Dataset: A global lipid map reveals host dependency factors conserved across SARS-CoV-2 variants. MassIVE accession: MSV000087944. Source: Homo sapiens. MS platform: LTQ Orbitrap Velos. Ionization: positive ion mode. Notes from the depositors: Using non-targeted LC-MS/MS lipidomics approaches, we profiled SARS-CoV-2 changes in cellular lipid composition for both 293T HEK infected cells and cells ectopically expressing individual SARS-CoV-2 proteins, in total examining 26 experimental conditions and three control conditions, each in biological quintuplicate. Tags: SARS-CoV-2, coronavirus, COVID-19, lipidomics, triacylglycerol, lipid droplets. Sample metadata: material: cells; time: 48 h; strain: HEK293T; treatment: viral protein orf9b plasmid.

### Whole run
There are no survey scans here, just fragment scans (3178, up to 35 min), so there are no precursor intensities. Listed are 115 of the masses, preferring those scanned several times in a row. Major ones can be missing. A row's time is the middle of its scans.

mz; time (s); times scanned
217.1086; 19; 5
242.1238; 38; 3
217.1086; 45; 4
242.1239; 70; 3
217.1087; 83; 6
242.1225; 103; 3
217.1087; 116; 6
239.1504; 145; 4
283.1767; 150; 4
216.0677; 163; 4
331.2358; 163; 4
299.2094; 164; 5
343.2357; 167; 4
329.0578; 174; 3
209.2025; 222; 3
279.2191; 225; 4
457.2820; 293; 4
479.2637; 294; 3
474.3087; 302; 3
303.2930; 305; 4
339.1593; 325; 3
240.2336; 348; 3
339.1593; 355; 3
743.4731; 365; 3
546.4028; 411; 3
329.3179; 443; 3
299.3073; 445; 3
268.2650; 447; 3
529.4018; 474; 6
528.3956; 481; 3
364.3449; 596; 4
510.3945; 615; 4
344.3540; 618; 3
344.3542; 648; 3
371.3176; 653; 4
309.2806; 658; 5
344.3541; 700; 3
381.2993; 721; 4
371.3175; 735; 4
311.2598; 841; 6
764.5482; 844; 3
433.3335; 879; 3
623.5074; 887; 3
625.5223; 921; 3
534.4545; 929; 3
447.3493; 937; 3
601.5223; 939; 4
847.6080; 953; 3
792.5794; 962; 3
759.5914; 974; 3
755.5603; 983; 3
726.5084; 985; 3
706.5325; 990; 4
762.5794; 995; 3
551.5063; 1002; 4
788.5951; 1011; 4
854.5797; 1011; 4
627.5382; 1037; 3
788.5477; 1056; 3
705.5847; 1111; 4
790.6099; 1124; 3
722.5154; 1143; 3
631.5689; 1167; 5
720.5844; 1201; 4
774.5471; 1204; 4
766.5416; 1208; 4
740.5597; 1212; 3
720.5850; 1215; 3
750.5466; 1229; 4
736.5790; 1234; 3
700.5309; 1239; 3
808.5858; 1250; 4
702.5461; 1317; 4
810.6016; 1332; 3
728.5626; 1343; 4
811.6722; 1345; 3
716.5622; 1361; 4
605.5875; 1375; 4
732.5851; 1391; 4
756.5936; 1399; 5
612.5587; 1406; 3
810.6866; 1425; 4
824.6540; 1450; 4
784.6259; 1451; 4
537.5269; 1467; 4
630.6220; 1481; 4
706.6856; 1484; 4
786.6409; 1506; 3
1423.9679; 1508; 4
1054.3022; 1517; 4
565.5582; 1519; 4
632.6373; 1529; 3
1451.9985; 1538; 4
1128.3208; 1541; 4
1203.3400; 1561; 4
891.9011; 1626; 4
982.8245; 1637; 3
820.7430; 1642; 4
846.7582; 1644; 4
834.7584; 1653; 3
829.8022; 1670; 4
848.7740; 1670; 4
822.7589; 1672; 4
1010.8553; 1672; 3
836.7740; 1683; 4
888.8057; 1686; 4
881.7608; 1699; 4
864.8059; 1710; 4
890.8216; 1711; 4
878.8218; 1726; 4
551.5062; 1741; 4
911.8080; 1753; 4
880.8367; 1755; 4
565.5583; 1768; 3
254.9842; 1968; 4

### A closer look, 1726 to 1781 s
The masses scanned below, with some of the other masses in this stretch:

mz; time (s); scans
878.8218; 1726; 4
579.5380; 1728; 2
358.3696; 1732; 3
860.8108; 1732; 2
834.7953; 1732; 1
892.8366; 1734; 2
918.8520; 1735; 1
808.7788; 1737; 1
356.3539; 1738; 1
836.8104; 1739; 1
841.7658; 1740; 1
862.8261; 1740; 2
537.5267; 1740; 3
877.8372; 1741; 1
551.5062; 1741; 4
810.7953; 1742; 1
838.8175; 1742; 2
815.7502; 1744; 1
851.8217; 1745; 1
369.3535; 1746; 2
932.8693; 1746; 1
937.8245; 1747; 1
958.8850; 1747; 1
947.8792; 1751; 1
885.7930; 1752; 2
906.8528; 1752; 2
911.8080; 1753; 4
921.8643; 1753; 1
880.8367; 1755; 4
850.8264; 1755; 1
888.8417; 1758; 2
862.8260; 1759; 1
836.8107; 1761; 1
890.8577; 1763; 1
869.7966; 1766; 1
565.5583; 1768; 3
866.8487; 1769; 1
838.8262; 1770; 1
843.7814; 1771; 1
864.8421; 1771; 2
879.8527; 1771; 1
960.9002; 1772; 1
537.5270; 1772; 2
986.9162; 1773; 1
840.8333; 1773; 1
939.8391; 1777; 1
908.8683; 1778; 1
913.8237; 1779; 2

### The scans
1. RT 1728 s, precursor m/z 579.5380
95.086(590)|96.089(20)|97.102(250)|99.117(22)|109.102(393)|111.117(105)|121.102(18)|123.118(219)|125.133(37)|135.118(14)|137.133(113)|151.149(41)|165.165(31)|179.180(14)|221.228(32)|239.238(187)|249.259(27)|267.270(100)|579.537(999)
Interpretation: Composition C37H71O4+; not identified further. Class: Glycerolipids.
Peak assignments: m/z 579.537 C37H71O4+ precursor | m/z 267.270 C18H35O+ | m/z 249.259 C18H33+ | m/z 239.238 C16H31O+ | m/z 221.228 C16H29+ | m/z 165.165 C12H21+ | m/z 151.149 C11H19+ | m/z 137.133 C10H17+ | m/z 125.133 C9H17+ | m/z 123.118 C9H15+ | m/z 111.117 C8H15+ | m/z 109.102 C8H13+ | m/z 97.102 C7H13+ | m/z 95.086 C7H11+

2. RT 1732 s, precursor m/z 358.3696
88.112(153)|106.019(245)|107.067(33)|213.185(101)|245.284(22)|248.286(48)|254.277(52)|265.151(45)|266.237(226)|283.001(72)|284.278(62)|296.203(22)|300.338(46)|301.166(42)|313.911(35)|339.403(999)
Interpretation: Composition C22H48NO2+; not identified further.

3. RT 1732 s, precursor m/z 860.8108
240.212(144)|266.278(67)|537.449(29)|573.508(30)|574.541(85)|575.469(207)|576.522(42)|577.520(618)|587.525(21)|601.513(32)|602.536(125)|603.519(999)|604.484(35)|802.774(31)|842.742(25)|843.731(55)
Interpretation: Ion formula probably C55H106NO5+.

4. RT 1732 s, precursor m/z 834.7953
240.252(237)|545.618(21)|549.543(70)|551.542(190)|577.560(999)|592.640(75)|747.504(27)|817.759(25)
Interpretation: Ion formula probably C53H104NO5+. This scan alone may not settle the call.
Peak assignments: m/z 577.560 C38H73O3+ | m/z 551.542 C36H71O3+

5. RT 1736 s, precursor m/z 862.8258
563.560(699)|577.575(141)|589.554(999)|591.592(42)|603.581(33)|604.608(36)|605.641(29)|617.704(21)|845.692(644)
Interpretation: Ion formula probably C55H108NO5+.

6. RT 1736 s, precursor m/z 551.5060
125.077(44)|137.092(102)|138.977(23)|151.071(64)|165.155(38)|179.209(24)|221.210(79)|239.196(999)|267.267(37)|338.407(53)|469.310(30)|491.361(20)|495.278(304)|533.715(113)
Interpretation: Composition C35H67O4+; not identified further. This scan alone may not settle the call.

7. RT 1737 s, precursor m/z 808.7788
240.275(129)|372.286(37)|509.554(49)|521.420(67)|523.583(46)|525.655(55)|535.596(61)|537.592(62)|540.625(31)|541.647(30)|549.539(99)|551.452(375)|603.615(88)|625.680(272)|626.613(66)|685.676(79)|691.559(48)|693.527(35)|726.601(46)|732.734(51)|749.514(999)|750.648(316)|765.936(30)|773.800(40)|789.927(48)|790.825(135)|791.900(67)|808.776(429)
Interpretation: Ion formula probably C51H102NO5+. Much of the strong signal is not assigned to this ion.

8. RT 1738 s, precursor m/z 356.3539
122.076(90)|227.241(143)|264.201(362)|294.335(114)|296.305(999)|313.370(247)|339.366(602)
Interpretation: Ion formula probably C22H46NO2+.

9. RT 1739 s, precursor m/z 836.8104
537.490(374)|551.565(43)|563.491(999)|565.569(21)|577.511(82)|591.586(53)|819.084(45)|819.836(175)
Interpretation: Ion formula probably C53H106NO5+. Much of the strong signal is not assigned to this ion.

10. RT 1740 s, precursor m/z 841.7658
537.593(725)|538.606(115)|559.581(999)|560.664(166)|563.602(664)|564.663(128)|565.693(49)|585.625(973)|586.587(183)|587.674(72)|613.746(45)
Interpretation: Ion formula probably C53H102NaO5+. This ion alone may not settle the call.

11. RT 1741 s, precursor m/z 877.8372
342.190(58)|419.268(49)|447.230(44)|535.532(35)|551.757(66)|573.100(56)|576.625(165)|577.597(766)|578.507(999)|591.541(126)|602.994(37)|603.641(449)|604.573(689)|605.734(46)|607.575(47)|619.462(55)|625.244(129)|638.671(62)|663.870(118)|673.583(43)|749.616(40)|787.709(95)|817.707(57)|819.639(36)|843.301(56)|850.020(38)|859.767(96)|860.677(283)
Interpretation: Ion formula probably C55H109N2O5+. This scan alone may not settle the call.
Peak assignments: m/z 578.507 C35H66N2O4+• | m/z 577.597 C39H77O2+

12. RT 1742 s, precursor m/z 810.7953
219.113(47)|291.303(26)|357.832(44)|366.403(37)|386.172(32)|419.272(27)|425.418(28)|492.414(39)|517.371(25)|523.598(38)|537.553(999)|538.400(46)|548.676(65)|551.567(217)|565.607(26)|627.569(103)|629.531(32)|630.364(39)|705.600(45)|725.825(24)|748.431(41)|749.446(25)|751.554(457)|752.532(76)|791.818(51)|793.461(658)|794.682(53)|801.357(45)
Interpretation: Ion formula probably C51H104NO5+.

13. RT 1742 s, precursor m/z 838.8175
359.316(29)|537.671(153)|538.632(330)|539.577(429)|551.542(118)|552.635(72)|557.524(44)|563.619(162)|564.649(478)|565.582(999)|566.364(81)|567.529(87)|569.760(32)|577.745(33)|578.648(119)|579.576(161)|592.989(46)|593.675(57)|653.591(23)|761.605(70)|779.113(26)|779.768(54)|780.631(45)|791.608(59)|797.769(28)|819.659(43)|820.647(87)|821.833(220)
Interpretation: Ion formula probably C53H106NO5+. What was isolated is the M+2 isotope of that ion.

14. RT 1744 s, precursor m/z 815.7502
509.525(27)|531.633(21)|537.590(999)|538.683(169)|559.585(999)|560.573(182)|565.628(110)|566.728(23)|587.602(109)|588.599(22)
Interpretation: Ion formula probably C51H100NaO5+. This ion alone may not settle the call.

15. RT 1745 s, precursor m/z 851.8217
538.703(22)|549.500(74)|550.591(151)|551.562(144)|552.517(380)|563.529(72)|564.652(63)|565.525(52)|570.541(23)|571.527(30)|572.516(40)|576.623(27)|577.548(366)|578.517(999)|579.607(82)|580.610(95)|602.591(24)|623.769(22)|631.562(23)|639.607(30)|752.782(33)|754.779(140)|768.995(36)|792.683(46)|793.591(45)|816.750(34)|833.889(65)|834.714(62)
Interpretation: Ion formula probably C53H107N2O5+. This scan alone may not settle the call.

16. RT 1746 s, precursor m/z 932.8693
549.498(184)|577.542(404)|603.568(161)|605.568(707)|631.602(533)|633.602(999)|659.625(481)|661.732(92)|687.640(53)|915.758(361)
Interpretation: Ion formula probably C59H114NO6+.

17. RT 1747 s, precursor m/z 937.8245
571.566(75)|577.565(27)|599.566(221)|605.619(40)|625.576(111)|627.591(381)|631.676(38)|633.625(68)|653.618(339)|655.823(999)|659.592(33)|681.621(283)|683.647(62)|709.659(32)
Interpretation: Composition C59H110NaO6+; not identified further. This scan alone may not settle the call.

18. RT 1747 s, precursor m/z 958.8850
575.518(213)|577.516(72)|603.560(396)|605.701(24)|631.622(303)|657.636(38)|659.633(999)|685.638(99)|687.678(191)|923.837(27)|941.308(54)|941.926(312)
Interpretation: Ion formula probably C61H116NO6+.

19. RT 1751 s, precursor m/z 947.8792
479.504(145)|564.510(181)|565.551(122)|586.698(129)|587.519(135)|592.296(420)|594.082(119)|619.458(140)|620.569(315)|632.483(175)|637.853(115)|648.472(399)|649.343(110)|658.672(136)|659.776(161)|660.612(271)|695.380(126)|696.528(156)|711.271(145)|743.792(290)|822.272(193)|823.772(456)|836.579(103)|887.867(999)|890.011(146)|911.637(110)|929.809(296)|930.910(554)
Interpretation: Ion formula probably C59H115N2O6+. This ion alone may not settle the call.

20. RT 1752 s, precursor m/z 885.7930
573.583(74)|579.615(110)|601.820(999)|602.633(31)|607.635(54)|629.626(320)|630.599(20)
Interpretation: Composition C55H106NaO6+; not identified further. This scan alone may not settle the call. Much of the strong signal is not assigned to this ion.

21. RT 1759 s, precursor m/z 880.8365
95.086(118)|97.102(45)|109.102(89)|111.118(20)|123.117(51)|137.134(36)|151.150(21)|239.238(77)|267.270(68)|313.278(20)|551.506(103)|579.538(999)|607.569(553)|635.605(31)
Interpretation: Lipid: TG 52:0 (C55H106O6, [M+NH4]+). Only the total of carbons and double bonds is known.
Peak assignments: m/z 607.569 C39H75O4+ | m/z 579.538 C37H71O4+ | m/z 551.506 C35H67O4+ | m/z 267.270 C18H35O+ | m/z 239.238 C16H31O+ | m/z 123.117 C9H15+ | m/z 109.102 C8H13+ | m/z 97.102 C7H13+ | m/z 95.086 C7H11+

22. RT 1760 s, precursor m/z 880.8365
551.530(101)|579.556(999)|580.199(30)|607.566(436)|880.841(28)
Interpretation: Ion formula probably C55H110NO6+. This scan alone may not settle the call.

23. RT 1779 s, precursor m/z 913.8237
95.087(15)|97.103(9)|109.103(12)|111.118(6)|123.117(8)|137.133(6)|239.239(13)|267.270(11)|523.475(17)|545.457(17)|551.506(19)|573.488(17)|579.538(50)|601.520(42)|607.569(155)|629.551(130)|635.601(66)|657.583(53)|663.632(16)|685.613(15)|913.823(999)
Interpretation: C57H110NaO6+; most likely C57H110O6 as [M+Na]+. No structure assigned. Class: Glycerolipids.
Peak assignments: m/z 913.823 C57H110NaO6+ precursor | m/z 685.613 C43H82NaO4+ | m/z 657.583 C41H78NaO4+ | m/z 629.551 C39H74NaO4+ | m/z 607.569 C39H75O4+ | m/z 601.520 C37H70NaO4+ | m/z 579.538 C37H71O4+ | m/z 573.488 C35H66NaO4+ | m/z 545.457 C33H62NaO4+ | m/z 523.475 C33H63O4+ | m/z 267.270 C18H35O+ | m/z 239.239 C16H31O+ | m/z 123.117 C9H15+

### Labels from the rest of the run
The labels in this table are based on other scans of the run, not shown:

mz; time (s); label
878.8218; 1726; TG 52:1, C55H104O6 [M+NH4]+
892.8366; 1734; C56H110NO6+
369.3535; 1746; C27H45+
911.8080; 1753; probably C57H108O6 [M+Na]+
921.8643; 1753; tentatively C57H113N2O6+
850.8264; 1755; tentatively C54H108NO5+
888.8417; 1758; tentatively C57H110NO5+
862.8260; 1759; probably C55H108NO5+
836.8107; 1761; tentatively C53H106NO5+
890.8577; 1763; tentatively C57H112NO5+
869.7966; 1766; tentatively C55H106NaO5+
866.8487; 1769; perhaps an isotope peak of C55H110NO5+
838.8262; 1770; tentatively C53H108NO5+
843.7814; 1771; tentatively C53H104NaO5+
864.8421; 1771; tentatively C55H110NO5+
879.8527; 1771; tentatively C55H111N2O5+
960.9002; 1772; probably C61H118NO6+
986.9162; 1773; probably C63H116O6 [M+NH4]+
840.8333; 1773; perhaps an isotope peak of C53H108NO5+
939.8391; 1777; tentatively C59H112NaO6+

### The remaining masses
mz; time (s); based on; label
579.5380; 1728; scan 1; C37H71O4+
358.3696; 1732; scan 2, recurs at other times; probably C22H48NO2+ (perhaps background, or a peak's tail)
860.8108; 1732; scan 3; tentatively C55H106NO5+
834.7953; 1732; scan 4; tentatively C53H104NO5+
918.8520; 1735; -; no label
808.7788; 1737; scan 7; tentatively C51H102NO5+ (the spectrum may be mixed)
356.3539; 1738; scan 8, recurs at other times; tentatively C22H46NO2+ (perhaps background, or a peak's tail)
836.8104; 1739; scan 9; tentatively C53H106NO5+ (the spectrum may be mixed)
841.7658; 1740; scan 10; tentatively C53H102NaO5+
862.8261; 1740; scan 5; tentatively C55H108NO5+
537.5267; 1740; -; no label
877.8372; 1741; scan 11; tentatively C55H109N2O5+
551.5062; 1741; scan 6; probably C35H67O4+
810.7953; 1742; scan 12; tentatively C51H104NO5+
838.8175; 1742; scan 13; perhaps an isotope peak of C53H106NO5+
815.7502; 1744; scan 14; tentatively C51H100NaO5+
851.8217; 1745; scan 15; tentatively C53H107N2O5+
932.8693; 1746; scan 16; tentatively C59H114NO6+
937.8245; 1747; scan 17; probably C59H110NaO6+
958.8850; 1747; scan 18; tentatively C61H116NO6+
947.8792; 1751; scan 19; tentatively C59H115N2O6+
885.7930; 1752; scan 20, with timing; probably [M+Na]+ of the molecule that gives 880.8367 (TG 52:0)
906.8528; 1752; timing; probably [M+NH4]+ of the molecule that gives 911.8080 (C57H108O6)
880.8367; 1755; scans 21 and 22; TG 52:0, C55H106O6 [M+NH4]+
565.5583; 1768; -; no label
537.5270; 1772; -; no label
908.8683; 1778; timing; probably [M+NH4]+ of the molecule that gives 913.8237 (C57H110O6)
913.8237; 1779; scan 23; probably C57H110O6 [M+Na]+

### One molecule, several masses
- At 1753 s, 2 masses probably come from one molecule, C57H108O6: 911.8080 [M+Na]+ and 906.8528 [M+NH4]+.
- At 1755 s, 2 masses probably come from one molecule, TG 52:0 (C55H106O6): 880.8367 [M+NH4]+ and 885.7930 [M+Na]+.
- At 1779 s, 2 masses probably come from one molecule, C57H110O6: 913.8237 [M+Na]+ and 908.8683 [M+NH4]+.